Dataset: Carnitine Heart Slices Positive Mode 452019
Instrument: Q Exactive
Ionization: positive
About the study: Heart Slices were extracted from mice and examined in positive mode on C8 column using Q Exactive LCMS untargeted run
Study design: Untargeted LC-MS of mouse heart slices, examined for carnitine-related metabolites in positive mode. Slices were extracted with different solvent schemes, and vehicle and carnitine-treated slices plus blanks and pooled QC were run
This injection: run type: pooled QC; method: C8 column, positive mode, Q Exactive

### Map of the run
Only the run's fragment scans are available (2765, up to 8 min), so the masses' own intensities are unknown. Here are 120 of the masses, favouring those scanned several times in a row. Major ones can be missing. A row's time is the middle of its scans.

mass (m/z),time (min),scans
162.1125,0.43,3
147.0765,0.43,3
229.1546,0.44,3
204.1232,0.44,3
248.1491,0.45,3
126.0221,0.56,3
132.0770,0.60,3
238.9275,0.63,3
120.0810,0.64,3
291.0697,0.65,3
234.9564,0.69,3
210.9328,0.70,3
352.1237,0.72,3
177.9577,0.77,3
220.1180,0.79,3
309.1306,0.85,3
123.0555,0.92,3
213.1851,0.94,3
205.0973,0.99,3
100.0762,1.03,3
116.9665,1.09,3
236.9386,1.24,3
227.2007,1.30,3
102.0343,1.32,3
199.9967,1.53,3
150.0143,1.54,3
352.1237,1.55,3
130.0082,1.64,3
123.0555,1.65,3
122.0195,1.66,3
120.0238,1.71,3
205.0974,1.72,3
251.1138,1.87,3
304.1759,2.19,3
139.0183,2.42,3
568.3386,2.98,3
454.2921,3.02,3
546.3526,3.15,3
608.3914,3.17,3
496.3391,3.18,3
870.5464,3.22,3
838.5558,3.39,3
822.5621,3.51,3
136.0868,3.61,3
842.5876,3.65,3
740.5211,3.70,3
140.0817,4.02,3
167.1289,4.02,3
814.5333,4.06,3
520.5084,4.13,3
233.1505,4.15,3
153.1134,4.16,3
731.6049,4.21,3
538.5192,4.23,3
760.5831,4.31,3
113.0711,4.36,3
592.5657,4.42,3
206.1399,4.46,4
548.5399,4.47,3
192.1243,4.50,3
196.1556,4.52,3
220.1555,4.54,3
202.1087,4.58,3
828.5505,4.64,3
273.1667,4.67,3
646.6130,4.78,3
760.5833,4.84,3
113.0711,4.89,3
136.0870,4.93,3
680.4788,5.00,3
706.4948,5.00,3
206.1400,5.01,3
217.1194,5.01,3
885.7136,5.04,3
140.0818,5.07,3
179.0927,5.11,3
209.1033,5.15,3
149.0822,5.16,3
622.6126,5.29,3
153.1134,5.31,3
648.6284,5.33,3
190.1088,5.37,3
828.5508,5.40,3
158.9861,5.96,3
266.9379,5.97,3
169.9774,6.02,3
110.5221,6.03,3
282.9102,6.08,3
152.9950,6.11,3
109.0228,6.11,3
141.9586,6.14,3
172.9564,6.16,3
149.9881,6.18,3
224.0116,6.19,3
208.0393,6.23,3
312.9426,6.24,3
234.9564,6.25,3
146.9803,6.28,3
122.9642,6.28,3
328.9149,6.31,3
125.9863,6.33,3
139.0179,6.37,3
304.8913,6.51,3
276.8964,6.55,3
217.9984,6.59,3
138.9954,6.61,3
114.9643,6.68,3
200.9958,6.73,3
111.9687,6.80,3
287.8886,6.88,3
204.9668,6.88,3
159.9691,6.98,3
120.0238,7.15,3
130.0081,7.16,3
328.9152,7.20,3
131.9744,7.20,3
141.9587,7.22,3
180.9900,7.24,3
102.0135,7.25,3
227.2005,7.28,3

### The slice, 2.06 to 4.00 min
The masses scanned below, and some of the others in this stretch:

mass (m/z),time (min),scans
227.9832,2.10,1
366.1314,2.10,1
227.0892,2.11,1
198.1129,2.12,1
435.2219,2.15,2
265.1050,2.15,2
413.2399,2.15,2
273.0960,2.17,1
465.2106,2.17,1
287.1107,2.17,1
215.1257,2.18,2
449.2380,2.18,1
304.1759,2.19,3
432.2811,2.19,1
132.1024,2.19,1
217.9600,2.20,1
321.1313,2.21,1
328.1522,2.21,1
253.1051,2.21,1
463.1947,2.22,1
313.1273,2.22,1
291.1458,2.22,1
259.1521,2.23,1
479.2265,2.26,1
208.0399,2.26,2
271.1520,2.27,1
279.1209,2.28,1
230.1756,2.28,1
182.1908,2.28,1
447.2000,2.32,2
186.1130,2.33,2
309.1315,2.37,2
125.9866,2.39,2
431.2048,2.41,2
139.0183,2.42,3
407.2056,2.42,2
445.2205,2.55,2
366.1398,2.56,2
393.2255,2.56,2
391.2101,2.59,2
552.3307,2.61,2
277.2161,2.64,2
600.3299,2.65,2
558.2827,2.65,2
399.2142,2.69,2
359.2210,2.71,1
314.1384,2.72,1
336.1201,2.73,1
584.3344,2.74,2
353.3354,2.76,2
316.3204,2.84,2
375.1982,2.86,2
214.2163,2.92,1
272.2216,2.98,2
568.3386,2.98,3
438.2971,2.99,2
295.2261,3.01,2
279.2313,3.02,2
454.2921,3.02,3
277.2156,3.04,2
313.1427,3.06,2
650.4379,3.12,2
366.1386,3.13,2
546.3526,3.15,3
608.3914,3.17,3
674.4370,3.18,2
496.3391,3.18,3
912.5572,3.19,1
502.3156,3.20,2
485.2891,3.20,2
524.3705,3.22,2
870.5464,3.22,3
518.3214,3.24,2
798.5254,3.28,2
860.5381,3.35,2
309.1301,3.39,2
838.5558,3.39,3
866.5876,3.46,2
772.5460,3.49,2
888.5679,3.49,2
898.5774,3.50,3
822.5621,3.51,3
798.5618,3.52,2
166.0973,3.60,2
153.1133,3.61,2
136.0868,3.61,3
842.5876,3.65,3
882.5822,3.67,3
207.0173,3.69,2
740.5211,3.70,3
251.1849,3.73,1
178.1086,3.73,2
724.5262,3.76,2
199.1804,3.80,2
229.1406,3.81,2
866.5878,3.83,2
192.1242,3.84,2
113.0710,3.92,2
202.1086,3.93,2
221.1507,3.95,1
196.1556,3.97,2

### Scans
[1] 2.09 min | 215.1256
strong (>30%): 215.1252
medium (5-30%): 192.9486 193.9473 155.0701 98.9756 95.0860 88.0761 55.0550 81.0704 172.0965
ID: No confident match or formula.

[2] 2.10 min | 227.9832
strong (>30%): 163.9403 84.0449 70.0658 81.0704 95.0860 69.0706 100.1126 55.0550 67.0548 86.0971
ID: Probably not a sample metabolite as such: iron adduct ion, FeC6H8N2O4+. This scan alone may not settle the call. (p = 0.78)

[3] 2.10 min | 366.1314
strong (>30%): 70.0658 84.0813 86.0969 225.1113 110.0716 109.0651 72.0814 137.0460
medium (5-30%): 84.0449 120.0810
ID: Small ions: 120.0810 C8H10N+, 110.0716 C5H8N3+, 109.0651 C7H9O+, 86.0969 C5H12N+, 84.0813 C5H10N+, 84.0449 C4H6NO+, 72.0814 C4H10N+, 70.0658 C4H8N+.

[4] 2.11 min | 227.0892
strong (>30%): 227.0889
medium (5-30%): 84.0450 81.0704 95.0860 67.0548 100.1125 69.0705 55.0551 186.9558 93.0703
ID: Small ions: 95.0860 C7H11+, 84.0450 C4H6NO+, 81.0704 C6H9+, 69.0705 C5H9+, 67.0548 C5H7+, 55.0551 C4H7+.

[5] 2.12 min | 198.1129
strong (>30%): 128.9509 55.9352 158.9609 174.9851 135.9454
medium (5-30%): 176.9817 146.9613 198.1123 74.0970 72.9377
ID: Ion formula probably C10H16NO3+. This scan alone may not settle the call. Some main peaks are unassigned, so the spectrum may be mixed.

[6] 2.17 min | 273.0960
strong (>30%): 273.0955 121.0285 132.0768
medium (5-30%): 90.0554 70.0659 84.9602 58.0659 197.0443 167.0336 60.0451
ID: Precursor loses C2H8NO4P to 132.0768. Small ions: 90.0554 C3H8NO2+, 70.0659 C4H8N+, 60.0451 C2H6NO+, 58.0659 C3H8N+.

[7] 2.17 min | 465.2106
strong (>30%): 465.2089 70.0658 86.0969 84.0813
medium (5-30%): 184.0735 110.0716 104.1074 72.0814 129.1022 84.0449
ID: Small ions: 110.0716 C5H8N3+, 104.1074 C5H14NO+, 86.0969 C5H12N+, 84.0813 C5H10N+, 84.0449 C4H6NO+, 72.0814 C4H10N+, 70.0658 C4H8N+.

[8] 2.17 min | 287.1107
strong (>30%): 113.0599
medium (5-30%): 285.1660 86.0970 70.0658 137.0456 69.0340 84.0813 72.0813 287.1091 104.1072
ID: Small ions: 113.0599 C6H9O2+, 104.1072 C5H14NO+, 86.0970 C5H12N+, 84.0813 C5H10N+, 72.0813 C4H10N+, 70.0658 C4H8N+, 69.0340 C4H5O+.

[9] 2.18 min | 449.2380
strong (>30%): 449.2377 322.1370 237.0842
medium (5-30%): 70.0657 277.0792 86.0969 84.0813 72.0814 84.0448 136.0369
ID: Small ions: 86.0969 C5H12N+, 84.0813 C5H10N+, 84.0448 C4H6NO+, 72.0814 C4H10N+, 70.0657 C4H8N+.

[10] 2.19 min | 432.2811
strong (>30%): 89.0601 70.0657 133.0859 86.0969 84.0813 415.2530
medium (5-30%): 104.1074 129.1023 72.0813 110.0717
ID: The ion is C18H42NO10+. This scan alone may not settle the call. (p = 0.90).
Peak assignments:
89.0601: C4H9O2+
133.0859: C6H13O3+
415.2530: C18H39O10+ (loss of NH3)

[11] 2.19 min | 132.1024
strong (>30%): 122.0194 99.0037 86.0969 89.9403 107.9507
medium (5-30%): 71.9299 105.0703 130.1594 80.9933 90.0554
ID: C6H14NO2+; most likely C6H13NO2 as [M+H]+. No structure assigned. Some main peaks are unassigned, so the spectrum may be mixed.

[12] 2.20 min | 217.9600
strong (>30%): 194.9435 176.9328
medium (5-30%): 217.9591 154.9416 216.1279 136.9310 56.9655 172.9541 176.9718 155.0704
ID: Reads as inorganic or metal-containing ion. (p = 0.80)

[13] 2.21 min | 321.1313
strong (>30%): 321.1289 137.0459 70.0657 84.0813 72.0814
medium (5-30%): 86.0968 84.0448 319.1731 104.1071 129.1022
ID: Small ions: 104.1071 C5H14NO+, 86.0968 C5H12N+, 84.0813 C5H10N+, 84.0448 C4H6NO+, 72.0814 C4H10N+, 70.0657 C4H8N+.

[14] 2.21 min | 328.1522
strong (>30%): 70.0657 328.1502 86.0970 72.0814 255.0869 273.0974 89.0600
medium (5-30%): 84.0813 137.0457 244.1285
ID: Small ions: 89.0600 C4H9O2+, 86.0970 C5H12N+, 84.0813 C5H10N+, 72.0814 C4H10N+, 70.0657 C4H8N+.

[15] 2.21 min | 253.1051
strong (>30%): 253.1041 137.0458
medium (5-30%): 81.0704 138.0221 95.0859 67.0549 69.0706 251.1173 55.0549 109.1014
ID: Small ions: 109.1014 C8H13+, 95.0859 C7H11+, 81.0704 C6H9+, 69.0706 C5H9+, 67.0549 C5H7+, 55.0549 C4H7+.

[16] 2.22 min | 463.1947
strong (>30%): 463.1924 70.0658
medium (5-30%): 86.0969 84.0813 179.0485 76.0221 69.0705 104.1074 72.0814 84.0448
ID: Tentative formulas, best first: C18H32N4O8P+, score 0.24; C23H28N4NaO5+, score 0.09. Small ions: 104.1074 C5H14NO+, 86.0969 C5H12N+, 84.0813 C5H10N+, 84.0448 C4H6NO+, 72.0814 C4H10N+, 70.0658 C4H8N+, 69.0705 C5H9+.

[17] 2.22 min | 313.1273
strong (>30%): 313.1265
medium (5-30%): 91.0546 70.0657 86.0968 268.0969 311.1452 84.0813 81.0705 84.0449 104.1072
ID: Small ions: 104.1072 C5H14NO+, 91.0546 C7H7+, 86.0968 C5H12N+, 84.0813 C5H10N+, 84.0449 C4H6NO+, 81.0705 C6H9+, 70.0657 C4H8N+.

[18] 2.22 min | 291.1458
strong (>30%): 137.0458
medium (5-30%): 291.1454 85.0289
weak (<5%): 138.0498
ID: Tentative formulas, best first: C14H19N4O3+, score 0.14. Small ions: 85.0289 C4H5O2+.

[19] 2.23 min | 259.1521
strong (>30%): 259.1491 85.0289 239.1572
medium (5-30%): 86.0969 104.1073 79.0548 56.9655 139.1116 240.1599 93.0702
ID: Small ions: 104.1073 C5H14NO+, 93.0702 C7H9+, 86.0969 C5H12N+, 79.0548 C6H7+.

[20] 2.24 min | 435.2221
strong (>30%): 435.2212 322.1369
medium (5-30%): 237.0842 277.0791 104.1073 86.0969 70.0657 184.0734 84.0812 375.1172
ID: Small ions: 104.1073 C5H14NO+, 86.0969 C5H12N+, 84.0812 C5H10N+, 70.0657 C4H8N+.

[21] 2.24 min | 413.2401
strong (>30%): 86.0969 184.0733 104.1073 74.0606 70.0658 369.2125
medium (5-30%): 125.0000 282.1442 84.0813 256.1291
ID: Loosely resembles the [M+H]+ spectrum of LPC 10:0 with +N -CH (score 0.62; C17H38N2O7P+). Small ions: 104.1073 C5H14NO+, 86.0969 C5H12N+, 84.0813 C5H10N+, 74.0606 C3H8NO+, 70.0658 C4H8N+.

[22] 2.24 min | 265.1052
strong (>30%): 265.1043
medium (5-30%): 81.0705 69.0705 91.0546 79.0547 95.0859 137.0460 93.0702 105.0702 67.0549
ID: Small ions: 105.0702 C8H9+, 95.0859 C7H11+, 93.0702 C7H9+, 91.0546 C7H7+, 81.0705 C6H9+, 79.0547 C6H7+, 69.0705 C5H9+, 67.0549 C5H7+.

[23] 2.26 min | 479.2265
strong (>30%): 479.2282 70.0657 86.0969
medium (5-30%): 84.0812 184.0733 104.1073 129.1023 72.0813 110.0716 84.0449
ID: Small ions: 110.0716 C5H8N3+, 104.1073 C5H14NO+, 86.0969 C5H12N+, 84.0812 C5H10N+, 84.0449 C4H6NO+, 72.0813 C4H10N+, 70.0657 C4H8N+.

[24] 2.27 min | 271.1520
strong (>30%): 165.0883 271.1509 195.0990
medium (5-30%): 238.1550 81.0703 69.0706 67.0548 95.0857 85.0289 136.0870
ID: Small ions: 136.0870 C7H10N3+, 95.0857 C7H11+, 81.0703 C6H9+, 69.0706 C5H9+, 67.0548 C5H7+.

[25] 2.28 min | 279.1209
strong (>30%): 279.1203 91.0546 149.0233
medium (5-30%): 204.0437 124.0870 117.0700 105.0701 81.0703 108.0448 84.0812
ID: Small ions: 124.0870 C6H10N3+, 117.0700 C9H9+, 108.0448 C6H6NO+, 105.0701 C8H9+, 91.0546 C7H7+, 84.0812 C5H10N+, 81.0703 C6H9+.

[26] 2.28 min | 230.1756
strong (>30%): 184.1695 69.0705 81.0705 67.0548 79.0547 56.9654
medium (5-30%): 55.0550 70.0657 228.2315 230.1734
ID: Ion formula probably C12H24NO3+. This scan alone may not settle the call. (p = 0.71).
Peak assignments:
55.0550: C4H7+
67.0548: C5H7+
69.0705: C5H9+
70.0657: C4H8N+
79.0547: C6H7+
81.0705: C6H9+
184.1695: C11H22NO+ (loss of CH2O2)
230.1734: C12H24NO3+ precursor

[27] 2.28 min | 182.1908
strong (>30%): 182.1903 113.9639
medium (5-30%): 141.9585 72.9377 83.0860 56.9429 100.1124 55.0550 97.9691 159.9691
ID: The ion is C12H24N+.

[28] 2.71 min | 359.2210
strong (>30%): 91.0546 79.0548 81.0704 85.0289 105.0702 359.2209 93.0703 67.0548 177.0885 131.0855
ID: Formula C22H30O4, ion [M+H]+. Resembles Canrenoic acid (CC12CCC(=O)C=C1C=CC1C2CCC2(C)C1CCC2(O)CCC(=O)O) but not peak for peak; possibly an isomer.
Peak assignments:
67.0548: C5H7+
79.0548: C6H7+
81.0704: C6H9+
91.0546: C7H7+
93.0703: C7H9+
105.0702: C8H9+
131.0855: C10H11+
359.2209: C22H31O4+ precursor

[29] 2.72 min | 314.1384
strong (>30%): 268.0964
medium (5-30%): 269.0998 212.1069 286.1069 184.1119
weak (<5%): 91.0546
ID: Likely Coumarin 314, CCOC(=O)c1cc2cc3c4c(c2oc1=O)CCCN4CCC3 (C18H19NO4, [M+H]+). (p = 0.87).
Peak assignments:
91.0546: C7H7+ benzyl/tropylium
184.1119: C13H14N+
212.1069: C14H14NO+
268.0964: C16H14NO3+ (loss of C2H6O)
286.1069: C16H16NO4+ (loss of C2H4)
Structure candidates for C18H19NO4 [M+H]+, most likely first:
Coumarin 314, CCOC(=O)c1cc2cc3c4c(c2oc1=O)CCCN4CCC3, p=87%
not listed, p=13%

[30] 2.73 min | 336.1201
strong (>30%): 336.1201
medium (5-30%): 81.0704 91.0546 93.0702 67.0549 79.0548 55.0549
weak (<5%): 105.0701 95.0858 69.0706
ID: Comes out with scan 29, and the two masses fit one molecule, C18H19NO4, as [M+H]+ there and [M+Na]+ here. From this scan alone: Tentative formulas, best first: C18H19NNaO4+, score 0.09. Small ions: 105.0701 C8H9+, 95.0858 C7H11+, 93.0702 C7H9+, 91.0546 C7H7+, 81.0704 C6H9+, 79.0548 C6H7+, 69.0706 C5H9+, 67.0549 C5H7+, 55.0549 C4H7+.

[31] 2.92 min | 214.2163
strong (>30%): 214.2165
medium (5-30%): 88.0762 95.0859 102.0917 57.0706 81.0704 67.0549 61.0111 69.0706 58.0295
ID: The ion is C13H28NO+. (p = 1.00).
Peak assignments:
57.0706: C4H9+
58.0295: C2H4NO+
67.0549: C5H7+
69.0706: C5H9+
81.0704: C6H9+
88.0762: C4H10NO+
95.0859: C7H11+
102.0917: C5H12NO+
214.2165: C13H28NO+ precursor

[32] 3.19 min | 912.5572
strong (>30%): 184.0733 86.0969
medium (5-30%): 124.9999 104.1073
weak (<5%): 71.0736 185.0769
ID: Small ions: 104.1073 C5H14NO+, 86.0969 C5H12N+.

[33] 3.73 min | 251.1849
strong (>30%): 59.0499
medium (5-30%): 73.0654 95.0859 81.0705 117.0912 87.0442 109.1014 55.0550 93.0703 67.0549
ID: Ion formula probably C12H27O5+. (p = 0.85).
Peak assignments:
55.0550: C4H7+
59.0499: C3H7O+
67.0549: C5H7+
73.0654: C4H9O+
81.0705: C6H9+
87.0442: C4H7O2+
93.0703: C7H9+
95.0859: C7H11+
109.1014: C8H13+
117.0912: C6H13O2+
Structure candidates for C12H26O5 [M+H]+, most likely first:
Tetrapropylene glycol, CC(O)COC(C)COC(C)COC(C)CO, p=14%
CC(O)COC(C)COCC(C)OCC(C)O, p=4%
2-(2,2-diethoxyethoxy)-1,1-diethoxyethane, CCOC(COCC(OCC)OCC)OCC, p=3%
not listed, p=79%

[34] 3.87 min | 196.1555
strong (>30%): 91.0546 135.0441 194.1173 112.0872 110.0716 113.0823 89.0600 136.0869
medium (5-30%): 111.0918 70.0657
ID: The ion is C9H18N5+. This ion alone may not settle the call. (p = 0.95).
Peak assignments:
70.0657: C4H8N+
110.0716: C5H8N3+ (loss of C4H10N2)
111.0918: C6H11N2+ (loss of C3H7N3)
112.0872: C5H10N3+ (loss of C4H8N2)
113.0823: C4H9N4+ (loss of C5H9N)
136.0869: C7H10N3+ (loss of C2H8N2)

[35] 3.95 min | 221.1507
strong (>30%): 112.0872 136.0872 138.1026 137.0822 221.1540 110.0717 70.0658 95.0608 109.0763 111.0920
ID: Tentative formulas, best first: C10H17N6+, score 0.24. Small ions: 138.1026 C7H12N3+, 136.0872 C7H10N3+, 112.0872 C5H10N3+, 110.0717 C5H8N3+, 70.0658 C4H8N+.

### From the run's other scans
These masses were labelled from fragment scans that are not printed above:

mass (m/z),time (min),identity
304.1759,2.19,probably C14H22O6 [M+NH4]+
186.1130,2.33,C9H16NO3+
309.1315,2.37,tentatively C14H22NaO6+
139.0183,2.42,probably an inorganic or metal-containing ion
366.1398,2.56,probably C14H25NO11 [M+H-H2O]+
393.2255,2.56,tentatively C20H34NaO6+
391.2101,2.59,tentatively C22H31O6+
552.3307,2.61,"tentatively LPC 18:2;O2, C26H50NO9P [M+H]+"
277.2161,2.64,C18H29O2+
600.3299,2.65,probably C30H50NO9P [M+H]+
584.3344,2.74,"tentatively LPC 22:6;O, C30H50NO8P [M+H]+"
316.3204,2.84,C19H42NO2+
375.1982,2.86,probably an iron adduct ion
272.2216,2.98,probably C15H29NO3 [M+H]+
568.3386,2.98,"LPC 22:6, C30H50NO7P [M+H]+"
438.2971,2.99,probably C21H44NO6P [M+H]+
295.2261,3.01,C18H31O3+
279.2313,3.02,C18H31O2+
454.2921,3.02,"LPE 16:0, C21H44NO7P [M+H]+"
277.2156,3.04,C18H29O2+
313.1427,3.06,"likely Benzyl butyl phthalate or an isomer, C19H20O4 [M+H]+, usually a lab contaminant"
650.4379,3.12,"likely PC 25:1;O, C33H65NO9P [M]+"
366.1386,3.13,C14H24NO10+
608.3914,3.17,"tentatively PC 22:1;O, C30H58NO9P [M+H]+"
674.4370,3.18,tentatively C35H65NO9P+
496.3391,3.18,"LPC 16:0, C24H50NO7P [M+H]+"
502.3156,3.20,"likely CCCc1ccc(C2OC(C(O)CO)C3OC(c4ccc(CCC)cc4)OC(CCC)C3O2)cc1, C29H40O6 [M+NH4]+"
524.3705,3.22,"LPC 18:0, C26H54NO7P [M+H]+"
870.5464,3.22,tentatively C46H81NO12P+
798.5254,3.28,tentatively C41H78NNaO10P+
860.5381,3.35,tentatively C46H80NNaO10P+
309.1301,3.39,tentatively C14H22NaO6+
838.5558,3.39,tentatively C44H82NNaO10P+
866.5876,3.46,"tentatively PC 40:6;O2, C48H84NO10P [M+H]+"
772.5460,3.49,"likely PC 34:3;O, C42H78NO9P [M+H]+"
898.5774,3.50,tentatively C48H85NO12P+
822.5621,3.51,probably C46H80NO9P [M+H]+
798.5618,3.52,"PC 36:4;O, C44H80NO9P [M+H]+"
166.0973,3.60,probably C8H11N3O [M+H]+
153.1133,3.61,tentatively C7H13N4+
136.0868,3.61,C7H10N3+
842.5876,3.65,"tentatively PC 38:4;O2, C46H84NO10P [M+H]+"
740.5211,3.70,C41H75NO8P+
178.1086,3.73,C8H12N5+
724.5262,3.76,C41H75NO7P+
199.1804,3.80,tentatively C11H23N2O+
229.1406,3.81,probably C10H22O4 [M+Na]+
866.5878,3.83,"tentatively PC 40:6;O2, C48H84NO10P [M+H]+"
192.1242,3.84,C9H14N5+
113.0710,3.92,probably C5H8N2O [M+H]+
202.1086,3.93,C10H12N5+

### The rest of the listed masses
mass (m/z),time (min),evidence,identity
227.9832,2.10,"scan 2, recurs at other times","probably an iron adduct ion (perhaps background, or a peak's tail)"
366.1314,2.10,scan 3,unlabelled
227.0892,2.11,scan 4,unlabelled
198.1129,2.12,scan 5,tentatively C10H16NO3+ (the spectrum may be mixed)
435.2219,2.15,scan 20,unlabelled
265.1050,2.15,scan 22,unlabelled
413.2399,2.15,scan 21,unlabelled
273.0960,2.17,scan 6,unlabelled
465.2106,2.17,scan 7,unlabelled
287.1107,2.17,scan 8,unlabelled
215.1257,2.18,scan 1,unlabelled
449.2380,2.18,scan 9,unlabelled
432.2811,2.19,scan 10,probably C18H42NO10+
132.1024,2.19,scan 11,probably C6H13NO2 [M+H]+ (the spectrum may be mixed)
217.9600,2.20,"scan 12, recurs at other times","probably an inorganic or metal-containing ion (perhaps background, or a peak's tail)"
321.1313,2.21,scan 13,unlabelled
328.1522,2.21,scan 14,unlabelled
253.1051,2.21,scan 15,unlabelled
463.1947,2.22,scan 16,unlabelled
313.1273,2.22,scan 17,unlabelled
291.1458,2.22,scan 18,unlabelled
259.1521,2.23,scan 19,unlabelled
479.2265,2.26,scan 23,unlabelled
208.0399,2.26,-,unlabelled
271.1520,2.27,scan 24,unlabelled
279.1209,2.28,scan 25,unlabelled
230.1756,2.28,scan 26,tentatively C12H24NO3+
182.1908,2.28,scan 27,probably C12H24N+
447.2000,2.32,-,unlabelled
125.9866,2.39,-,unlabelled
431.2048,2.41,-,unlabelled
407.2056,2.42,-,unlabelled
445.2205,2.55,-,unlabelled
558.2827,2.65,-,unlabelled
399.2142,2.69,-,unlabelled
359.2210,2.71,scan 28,"tentatively Canrenoic acid or an isomer, C22H30O4 [M+H]+"
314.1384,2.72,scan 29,"likely Coumarin 314, C18H19NO4 [M+H]+, usually a lab contaminant"
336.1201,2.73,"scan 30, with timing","probably [M+Na]+ of the molecule that gives 314.1384 (likely Coumarin 314), usually a lab contaminant"
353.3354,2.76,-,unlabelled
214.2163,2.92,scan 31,C13H28NO+
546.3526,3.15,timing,probably [M+Na]+ of the molecule that gives 524.3705 (LPC 18:0)
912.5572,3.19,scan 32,unlabelled
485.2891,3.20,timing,probably [M+H]+ of the molecule that gives 502.3156 (C29H40O6)
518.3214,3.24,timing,probably [M+Na]+ of the molecule that gives 496.3391 (LPC 16:0)
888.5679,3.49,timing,probably [M+Na]+ of the molecule that gives 866.5876 (tentatively PC 40:6;O2)
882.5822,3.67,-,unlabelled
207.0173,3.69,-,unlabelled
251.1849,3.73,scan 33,tentatively C12H27O5+
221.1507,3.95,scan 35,unlabelled
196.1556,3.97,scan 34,probably C9H18N5+

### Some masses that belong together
- At 2.72 min, 2 masses probably come from one molecule, likely Coumarin 314 (C18H19NO4), usually a lab contaminant: 314.1384 [M+H]+ and 336.1201 [M+Na]+.
- At 3.18 min, 2 masses probably come from one molecule, LPC 16:0 (C24H50NO7P): 496.3391 [M+H]+ and 518.3214 [M+Na]+.
- At 3.20 min, 2 masses probably come from one molecule, likely CCCc1ccc(C2OC(C(O)CO)C3OC(c4ccc(CCC)cc4)OC(CCC)C3O2)cc1 (C29H40O6): 502.3156 [M+NH4]+ and 485.2891 [M+H]+.
- At 3.22 min, 2 masses probably come from one molecule, LPC 18:0 (C26H54NO7P): 524.3705 [M+H]+ and 546.3526 [M+Na]+.
- At 3.46 min, 2 masses probably come from one molecule, tentatively PC 40:6;O2 (C48H84NO10P): 866.5876 [M+H]+ and 888.5679 [M+Na]+.